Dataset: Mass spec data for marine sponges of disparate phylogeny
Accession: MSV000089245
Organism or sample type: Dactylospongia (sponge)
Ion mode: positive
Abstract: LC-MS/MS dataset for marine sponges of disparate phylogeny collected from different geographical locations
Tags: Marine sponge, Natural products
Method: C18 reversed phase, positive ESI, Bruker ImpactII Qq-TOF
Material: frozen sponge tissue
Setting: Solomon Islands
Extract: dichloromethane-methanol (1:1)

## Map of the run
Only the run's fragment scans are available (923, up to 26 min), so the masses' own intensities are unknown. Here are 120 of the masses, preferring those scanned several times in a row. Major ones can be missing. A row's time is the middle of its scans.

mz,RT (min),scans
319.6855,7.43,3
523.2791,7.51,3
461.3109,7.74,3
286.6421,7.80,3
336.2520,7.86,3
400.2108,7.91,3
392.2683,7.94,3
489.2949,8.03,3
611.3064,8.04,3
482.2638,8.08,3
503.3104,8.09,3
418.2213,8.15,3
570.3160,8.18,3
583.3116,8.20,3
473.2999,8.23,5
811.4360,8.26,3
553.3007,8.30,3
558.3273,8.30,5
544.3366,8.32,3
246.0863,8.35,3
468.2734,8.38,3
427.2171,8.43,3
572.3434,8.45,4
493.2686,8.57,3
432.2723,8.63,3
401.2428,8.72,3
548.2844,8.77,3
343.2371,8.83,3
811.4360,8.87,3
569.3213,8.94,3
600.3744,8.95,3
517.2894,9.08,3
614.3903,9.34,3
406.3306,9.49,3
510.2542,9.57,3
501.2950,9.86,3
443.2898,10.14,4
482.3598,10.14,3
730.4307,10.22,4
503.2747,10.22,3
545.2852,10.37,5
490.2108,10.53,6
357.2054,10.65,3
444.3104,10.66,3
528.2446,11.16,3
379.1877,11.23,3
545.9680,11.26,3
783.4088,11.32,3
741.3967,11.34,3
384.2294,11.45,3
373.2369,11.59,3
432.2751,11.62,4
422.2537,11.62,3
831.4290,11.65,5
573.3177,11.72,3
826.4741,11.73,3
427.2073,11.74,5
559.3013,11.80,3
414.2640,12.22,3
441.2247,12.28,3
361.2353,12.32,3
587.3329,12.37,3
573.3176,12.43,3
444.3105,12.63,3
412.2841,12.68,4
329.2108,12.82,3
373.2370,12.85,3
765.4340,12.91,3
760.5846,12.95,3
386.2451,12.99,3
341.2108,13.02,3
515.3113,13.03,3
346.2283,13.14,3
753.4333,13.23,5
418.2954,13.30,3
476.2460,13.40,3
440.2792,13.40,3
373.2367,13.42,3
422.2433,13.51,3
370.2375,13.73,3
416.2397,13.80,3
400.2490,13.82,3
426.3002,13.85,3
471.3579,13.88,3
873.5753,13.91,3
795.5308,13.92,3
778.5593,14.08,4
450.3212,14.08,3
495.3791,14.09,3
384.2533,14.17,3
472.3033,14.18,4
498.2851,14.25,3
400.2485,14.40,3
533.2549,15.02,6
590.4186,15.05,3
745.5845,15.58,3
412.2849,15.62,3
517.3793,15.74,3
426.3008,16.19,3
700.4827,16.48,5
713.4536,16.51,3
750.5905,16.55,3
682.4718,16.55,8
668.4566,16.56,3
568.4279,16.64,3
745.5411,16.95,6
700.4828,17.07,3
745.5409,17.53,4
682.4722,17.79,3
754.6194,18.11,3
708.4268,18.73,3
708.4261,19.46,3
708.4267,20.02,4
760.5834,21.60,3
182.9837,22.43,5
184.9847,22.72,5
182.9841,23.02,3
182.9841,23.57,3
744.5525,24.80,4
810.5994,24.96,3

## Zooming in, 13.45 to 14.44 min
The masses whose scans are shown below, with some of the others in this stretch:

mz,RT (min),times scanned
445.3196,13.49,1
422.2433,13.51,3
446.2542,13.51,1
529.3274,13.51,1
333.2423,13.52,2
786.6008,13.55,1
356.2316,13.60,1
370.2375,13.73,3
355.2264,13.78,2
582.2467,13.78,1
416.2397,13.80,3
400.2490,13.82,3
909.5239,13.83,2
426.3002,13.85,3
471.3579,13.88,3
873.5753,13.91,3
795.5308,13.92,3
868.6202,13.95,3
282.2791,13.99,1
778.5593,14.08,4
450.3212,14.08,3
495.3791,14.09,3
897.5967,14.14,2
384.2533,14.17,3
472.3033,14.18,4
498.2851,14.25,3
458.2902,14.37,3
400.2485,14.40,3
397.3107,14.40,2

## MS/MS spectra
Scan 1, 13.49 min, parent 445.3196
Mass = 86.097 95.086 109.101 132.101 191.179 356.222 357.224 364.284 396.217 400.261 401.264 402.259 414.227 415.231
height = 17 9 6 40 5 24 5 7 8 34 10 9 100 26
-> Mass differences fit C2H7N to 400.261. Fragments with one fitting formula: 109.101 C8H13+, 95.086 C7H11+, 86.097 C5H12N+.

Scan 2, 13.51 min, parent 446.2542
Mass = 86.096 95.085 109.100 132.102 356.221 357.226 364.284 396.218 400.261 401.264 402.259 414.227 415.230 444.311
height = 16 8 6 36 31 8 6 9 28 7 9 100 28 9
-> [M+H]+ of C25H35NO6; a weak lead is C=C1CCCC2C1(C)CCC(C)C2(C)Cc1cc(C(=O)OC)c(O)c(NC(=O)CO)c1O or something close to it.
Peak assignments:
- 414.227 = C24H32NO5+
- 396.218 = C24H30NO4+
- 356.221 = C22H30NO3+
- 132.102 = C6H14NO2+
- 109.100 = C8H13+
- 95.085 = C7H11+
- 86.096 = C5H12N+
Ranked candidates for C25H35NO6 [M+H]+:
- 24% C=C1CCCC2C1(C)CCC(C)C2(C)Cc1cc(C(=O)OC)c(O)c(NC(=O)CO)c1O
- 3% C=C1C(C)CCCC1(C)CCC(C)=CCC1=C(O)C(NC(C(=O)O)C(C)O)=CC(=O)C1=O
- 73% not listed

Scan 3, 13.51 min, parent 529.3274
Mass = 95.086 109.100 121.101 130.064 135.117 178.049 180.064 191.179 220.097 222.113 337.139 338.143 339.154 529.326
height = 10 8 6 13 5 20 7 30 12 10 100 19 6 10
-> Fragments with one fitting formula: 95.086 C7H11+. Candidate ion formulas, none certain: C30H45N2O6+ 0.50.

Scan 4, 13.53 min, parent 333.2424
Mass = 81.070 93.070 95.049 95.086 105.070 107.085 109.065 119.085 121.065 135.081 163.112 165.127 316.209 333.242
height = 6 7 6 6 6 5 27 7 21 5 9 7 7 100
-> Ion C21H33O3+, likely [M+H]+ of C21H32O3; structure open.
Peak assignments:
- 333.242 = C21H33O3+ precursor
- 165.127 = C11H17O+
- 163.112 = C11H15O+
- 135.081 = C9H11O+
- 121.065 = C8H9O+
- 119.085 = C9H11+
- 109.065 = C7H9O+
- 107.085 = C8H11+
- 105.070 = C8H9+
- 95.086 = C7H11+
- 95.049 = C6H7O+
- 93.070 = C7H9+
- 81.070 = C6H9+

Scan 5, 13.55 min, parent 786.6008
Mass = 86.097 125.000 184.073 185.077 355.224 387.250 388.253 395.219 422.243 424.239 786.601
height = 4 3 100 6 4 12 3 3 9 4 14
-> PC 36:2, C44H84NO8P, [M+H]+; phosphatidylcholine by its class-specific fragments.
Peak assignments:
- 786.601 = C44H85NO8P+ precursor
- 422.243 = C23H37NO4P+
- 184.073 = C5H15NO4P+

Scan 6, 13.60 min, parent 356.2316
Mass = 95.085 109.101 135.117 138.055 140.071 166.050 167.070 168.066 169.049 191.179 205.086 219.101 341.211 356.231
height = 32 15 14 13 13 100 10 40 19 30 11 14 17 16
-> Fragments with one fitting formula: 109.101 C8H13+, 95.085 C7H11+.

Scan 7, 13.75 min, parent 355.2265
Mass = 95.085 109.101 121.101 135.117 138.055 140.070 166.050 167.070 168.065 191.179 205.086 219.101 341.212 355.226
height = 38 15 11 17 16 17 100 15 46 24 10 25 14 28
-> Fragments with one fitting formula: 109.101 C8H13+, 95.085 C7H11+.

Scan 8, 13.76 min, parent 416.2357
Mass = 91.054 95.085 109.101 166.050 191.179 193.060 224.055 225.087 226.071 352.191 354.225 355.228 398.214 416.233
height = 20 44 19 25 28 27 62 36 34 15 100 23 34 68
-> Fragments with one fitting formula: 109.101 C8H13+, 95.085 C7H11+, 91.054 C7H7+.

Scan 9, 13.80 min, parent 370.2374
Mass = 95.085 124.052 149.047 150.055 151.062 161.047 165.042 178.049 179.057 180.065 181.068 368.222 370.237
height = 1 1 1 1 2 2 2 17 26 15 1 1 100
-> Ion C23H32NO3+, likely [M+H]+ of C23H31NO3; structure open. Likely class: Benzoxazoles.
Peak assignments:
- 370.237 = C23H32NO3+ precursor
- 180.065 = C9H10NO3+
- 178.049 = C9H8NO3+
- 150.055 = C8H8NO2+

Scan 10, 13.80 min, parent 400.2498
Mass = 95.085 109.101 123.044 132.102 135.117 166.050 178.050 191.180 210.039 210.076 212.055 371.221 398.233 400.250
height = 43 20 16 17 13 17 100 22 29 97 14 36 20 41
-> Fragments with one fitting formula: 109.101 C8H13+, 95.085 C7H11+.

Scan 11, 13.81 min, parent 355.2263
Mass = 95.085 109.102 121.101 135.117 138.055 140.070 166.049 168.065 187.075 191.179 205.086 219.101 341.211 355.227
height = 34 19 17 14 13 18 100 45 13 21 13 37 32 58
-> Best ion formula, uncertain: C23H31O3+. Another ion of the same compound would help confirm this.
Peak assignments:
- 355.227 = C23H31O3+ precursor
- 341.211 = C22H29O3+
- 219.101 = C13H15O3+
- 205.086 = C12H13O3+
- 187.075 = C12H11O2+
- 109.102 = C8H13+
- 95.085 = C7H11+

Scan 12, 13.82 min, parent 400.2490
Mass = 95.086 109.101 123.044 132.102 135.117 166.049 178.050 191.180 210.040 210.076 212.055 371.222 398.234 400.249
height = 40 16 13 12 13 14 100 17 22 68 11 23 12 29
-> Fragments with one fitting formula: 109.101 C8H13+, 95.086 C7H11+.

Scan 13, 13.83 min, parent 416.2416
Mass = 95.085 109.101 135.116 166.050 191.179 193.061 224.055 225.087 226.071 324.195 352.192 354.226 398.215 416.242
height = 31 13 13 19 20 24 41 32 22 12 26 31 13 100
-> Fragments with one fitting formula: 109.101 C8H13+, 95.085 C7H11+.

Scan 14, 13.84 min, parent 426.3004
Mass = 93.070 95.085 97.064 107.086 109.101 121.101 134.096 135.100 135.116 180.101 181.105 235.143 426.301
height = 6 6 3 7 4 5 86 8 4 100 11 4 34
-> Ion C27H40NO3+, likely [M+H]+ of C27H39NO3; structure open.
Peak assignments:
- 426.301 = C27H40NO3+ precursor
- 180.101 = C10H14NO2+
- 134.096 = C9H12N+
- 109.101 = C8H13+
- 107.086 = C8H11+
- 95.085 = C7H11+
- 93.070 = C7H9+
Ranked candidates for C27H39NO3 [M+H]+:
- 44% Spongidepsin, C#CCCCC1CC(C)CCC(C)CC(C)C(=O)N(C)C(Cc2ccccc2)C(=O)O1
- 56% not listed

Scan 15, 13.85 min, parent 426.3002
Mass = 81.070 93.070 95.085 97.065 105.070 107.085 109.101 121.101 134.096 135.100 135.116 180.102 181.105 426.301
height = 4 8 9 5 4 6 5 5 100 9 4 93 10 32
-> Ion C27H40NO3+, likely [M+H]+ of C27H39NO3; structure open.
Peak assignments:
- 426.301 = C27H40NO3+ precursor
- 180.102 = C10H14NO2+
- 134.096 = C9H12N+
- 109.101 = C8H13+
- 107.085 = C8H11+
- 97.065 = C6H9O+
- 95.085 = C7H11+
- 93.070 = C7H9+
- 81.070 = C6H9+
Ranked candidates for C27H39NO3 [M+H]+:
- 44% Spongidepsin, C#CCCCC1CC(C)CCC(C)CC(C)C(=O)N(C)C(Cc2ccccc2)C(=O)O1
- 56% not listed

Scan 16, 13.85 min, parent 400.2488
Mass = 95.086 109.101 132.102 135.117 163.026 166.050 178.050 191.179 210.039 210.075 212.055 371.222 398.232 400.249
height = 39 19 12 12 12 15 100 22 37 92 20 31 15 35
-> Fragments with one fitting formula: 109.101 C8H13+, 95.086 C7H11+.

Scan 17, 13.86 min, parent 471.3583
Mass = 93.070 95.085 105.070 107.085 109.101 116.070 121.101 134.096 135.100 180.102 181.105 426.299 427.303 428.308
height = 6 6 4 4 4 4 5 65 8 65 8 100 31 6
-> Best ion formula, uncertain: C29H47N2O3+.
Peak assignments:
- 426.299 = C27H40NO3+
- 180.102 = C10H14NO2+
- 134.096 = C9H12N+
- 109.101 = C8H13+
- 95.085 = C7H11+
- 93.070 = C7H9+

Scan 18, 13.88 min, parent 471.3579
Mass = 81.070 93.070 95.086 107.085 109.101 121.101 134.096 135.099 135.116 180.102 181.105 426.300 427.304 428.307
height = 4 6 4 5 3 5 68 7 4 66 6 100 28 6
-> Best ion formula, uncertain: C29H47N2O3+.
Peak assignments:
- 426.300 = C27H40NO3+
- 180.102 = C10H14NO2+
- 134.096 = C9H12N+
- 107.085 = C8H11+
- 93.070 = C7H9+
- 81.070 = C6H9+

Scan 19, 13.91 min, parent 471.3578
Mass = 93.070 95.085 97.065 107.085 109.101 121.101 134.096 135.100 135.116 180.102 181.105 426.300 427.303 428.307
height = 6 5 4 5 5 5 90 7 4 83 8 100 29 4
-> Best ion formula, uncertain: C29H47N2O3+.
Peak assignments:
- 426.300 = C27H40NO3+
- 180.102 = C10H14NO2+
- 134.096 = C9H12N+
- 109.101 = C8H13+
- 107.085 = C8H11+
- 95.085 = C7H11+
- 93.070 = C7H9+

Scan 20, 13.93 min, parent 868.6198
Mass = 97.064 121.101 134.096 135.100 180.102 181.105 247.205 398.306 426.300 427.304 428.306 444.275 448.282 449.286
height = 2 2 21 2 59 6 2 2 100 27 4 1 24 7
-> Ion C54H82N3O6+, likely [2M+NH4]+ of C27H39NO3; structure open. Another ion of the same compound would help confirm this.
Peak assignments:
- 426.300 = C27H40NO3+
- 180.102 = C10H14NO2+
- 134.096 = C9H12N+

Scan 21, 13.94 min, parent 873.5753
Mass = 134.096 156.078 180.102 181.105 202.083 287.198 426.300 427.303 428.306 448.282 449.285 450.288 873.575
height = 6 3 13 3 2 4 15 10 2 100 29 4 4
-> Elutes with scan 14, and the two masses fit one molecule, C27H39NO3, as [M+H]+ there and [2M+Na]+ here. So this ion is probably C54H78N2NaO6+.
Peak assignments:
- 873.575 = C54H78N2NaO6+ precursor
- 180.102 = C10H14NO2+
- 134.096 = C9H12N+

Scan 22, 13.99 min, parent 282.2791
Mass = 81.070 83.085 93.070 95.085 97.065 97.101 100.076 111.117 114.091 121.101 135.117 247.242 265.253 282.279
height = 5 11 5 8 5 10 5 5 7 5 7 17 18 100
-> C18H35NO, [M+H]+: FA 18:1 amide or an isomer (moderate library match). The chain is known only by its carbons and double bonds. Compound class: fatty acid amide.
Peak assignments:
- 282.279 = C18H36NO+ precursor
- 265.253 = C18H33O+
- 247.242 = C18H31+
- 114.091 = C6H12NO+
- 111.117 = C8H15+
- 97.101 = C7H13+
- 95.085 = C7H11+
- 83.085 = C6H11+

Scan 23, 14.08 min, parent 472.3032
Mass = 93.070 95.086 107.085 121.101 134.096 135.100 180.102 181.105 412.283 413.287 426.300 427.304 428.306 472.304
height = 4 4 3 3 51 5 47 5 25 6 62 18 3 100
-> Ion C26H43NNaO5+, likely [M+Na]+ of C26H43NO5; structure open. A better scan would help confirm this.
Peak assignments:
- 472.304 = C26H43NNaO5+ precursor
- 426.300 = C25H41NNaO3+
- 180.102 = C10H14NO2+
- 134.096 = C9H12N+
- 107.085 = C8H11+
- 95.086 = C7H11+
- 93.070 = C7H9+

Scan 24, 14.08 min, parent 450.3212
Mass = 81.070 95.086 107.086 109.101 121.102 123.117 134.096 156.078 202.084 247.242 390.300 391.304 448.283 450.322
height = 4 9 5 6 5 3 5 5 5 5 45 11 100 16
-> Composition C26H44NO5+; not identified further.

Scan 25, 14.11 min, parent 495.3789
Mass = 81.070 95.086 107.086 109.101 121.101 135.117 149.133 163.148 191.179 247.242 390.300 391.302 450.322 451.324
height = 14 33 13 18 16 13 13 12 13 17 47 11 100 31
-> Best ion formula, uncertain: C28H51N2O5+.
Peak assignments:
- 450.322 = C26H44NO5+
- 390.300 = C24H40NO3+
- 247.242 = C18H31+
- 163.148 = C12H19+
- 149.133 = C11H17+
- 109.101 = C8H13+
- 107.086 = C8H11+
- 95.086 = C7H11+
- 81.070 = C6H9+

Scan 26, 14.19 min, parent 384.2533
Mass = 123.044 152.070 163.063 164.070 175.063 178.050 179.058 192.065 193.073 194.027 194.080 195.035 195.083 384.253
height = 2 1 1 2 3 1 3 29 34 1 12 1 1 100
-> Ion C24H34NO3+, likely [M+H]+ of C24H33NO3; structure open.
Peak assignments:
- 384.253 = C24H34NO3+ precursor
- 194.080 = C10H12NO3+
- 192.065 = C10H10NO3+
- 164.070 = C9H10NO2+
- 123.044 = C7H7O2+

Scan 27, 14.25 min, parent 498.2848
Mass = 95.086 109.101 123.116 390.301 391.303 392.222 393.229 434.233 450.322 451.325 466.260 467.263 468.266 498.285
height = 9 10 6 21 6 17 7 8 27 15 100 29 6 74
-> Mass differences fit CH4O to 466.260. Fragments with one fitting formula: 109.101 C8H13+, 95.086 C7H11+. Candidate ion formulas, none certain: C29H40NO6+ 0.29.

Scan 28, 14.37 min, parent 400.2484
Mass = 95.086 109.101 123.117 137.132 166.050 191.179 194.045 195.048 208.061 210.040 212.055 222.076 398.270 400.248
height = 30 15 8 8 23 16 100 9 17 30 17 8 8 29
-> Fragments with one fitting formula: 137.132 C10H17+, 123.117 C9H15+, 109.101 C8H13+, 95.086 C7H11+.

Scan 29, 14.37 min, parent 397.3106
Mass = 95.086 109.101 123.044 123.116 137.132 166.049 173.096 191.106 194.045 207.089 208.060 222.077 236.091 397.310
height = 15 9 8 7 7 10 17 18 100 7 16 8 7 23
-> Composition C27H41O2+; not identified further. A better scan would help confirm this. Much of the strong signal is not assigned to this ion.

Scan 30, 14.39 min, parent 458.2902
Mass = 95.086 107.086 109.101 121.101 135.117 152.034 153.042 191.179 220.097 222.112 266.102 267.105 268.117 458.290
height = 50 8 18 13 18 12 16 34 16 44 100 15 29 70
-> Ion C27H40NO5+, likely [M+H]+ of C27H39NO5; structure open.
Peak assignments:
- 458.290 = C27H40NO5+ precursor
- 268.117 = C13H18NO5+
- 266.102 = C13H16NO5+
- 222.112 = C12H16NO3+
- 220.097 = C12H14NO3+
- 152.034 = C7H6NO3+
- 109.101 = C8H13+
- 107.086 = C8H11+
- 95.086 = C7H11+
Ranked candidates for C27H39NO5 [M+H]+:
- 12% CC1=CCCC2C1(C)CCC(C)C2(C)CC1=C(O)C(=O)C=C(NC(CC(C)C)C(=O)O)C1=O (in silico)
- 88% not listed

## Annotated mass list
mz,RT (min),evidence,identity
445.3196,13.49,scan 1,unassigned
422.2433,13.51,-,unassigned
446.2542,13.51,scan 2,"tentatively C=C1CCCC2C1(C)CCC(C)C2(C)Cc1cc(C(=O)OC)c(O)c(NC(=O)CO)c1O or an isomer, C25H35NO6 [M+H]+"
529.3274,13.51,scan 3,unassigned
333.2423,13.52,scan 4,probably C21H32O3 [M+H]+
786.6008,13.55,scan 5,"PC 36:2, C44H84NO8P [M+H]+"
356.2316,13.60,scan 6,unassigned
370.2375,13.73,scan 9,probably C23H31NO3 [M+H]+
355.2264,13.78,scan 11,tentatively C23H31O3+
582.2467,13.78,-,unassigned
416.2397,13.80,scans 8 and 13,unassigned
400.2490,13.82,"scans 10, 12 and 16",unassigned
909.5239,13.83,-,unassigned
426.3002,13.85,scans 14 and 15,probably C27H39NO3 [M+H]+
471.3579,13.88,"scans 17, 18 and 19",tentatively C29H47N2O3+
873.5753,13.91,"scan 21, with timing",probably [2M+Na]+ of the molecule that gives 426.3002 (C27H39NO3)
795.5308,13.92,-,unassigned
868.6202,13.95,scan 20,probably C27H39NO3 [2M+NH4]+
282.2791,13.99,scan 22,"tentatively FA 18:1 amide or an isomer, C18H35NO [M+H]+, usually a lab contaminant"
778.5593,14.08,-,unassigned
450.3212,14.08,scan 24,probably C26H44NO5+
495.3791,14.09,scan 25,tentatively C28H51N2O5+
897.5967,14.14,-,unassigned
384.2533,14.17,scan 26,probably C24H33NO3 [M+H]+
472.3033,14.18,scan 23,probably C26H43NO5 [M+Na]+
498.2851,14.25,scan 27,unassigned
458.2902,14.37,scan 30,probably C27H39NO5 [M+H]+
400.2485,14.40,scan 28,unassigned
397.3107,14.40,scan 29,probably C27H41O2+ (the spectrum may be mixed)

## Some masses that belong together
- At 13.85 min, 2 masses probably come from one molecule, C27H39NO3: 426.3002 [M+H]+ and 873.5753 [2M+Na]+.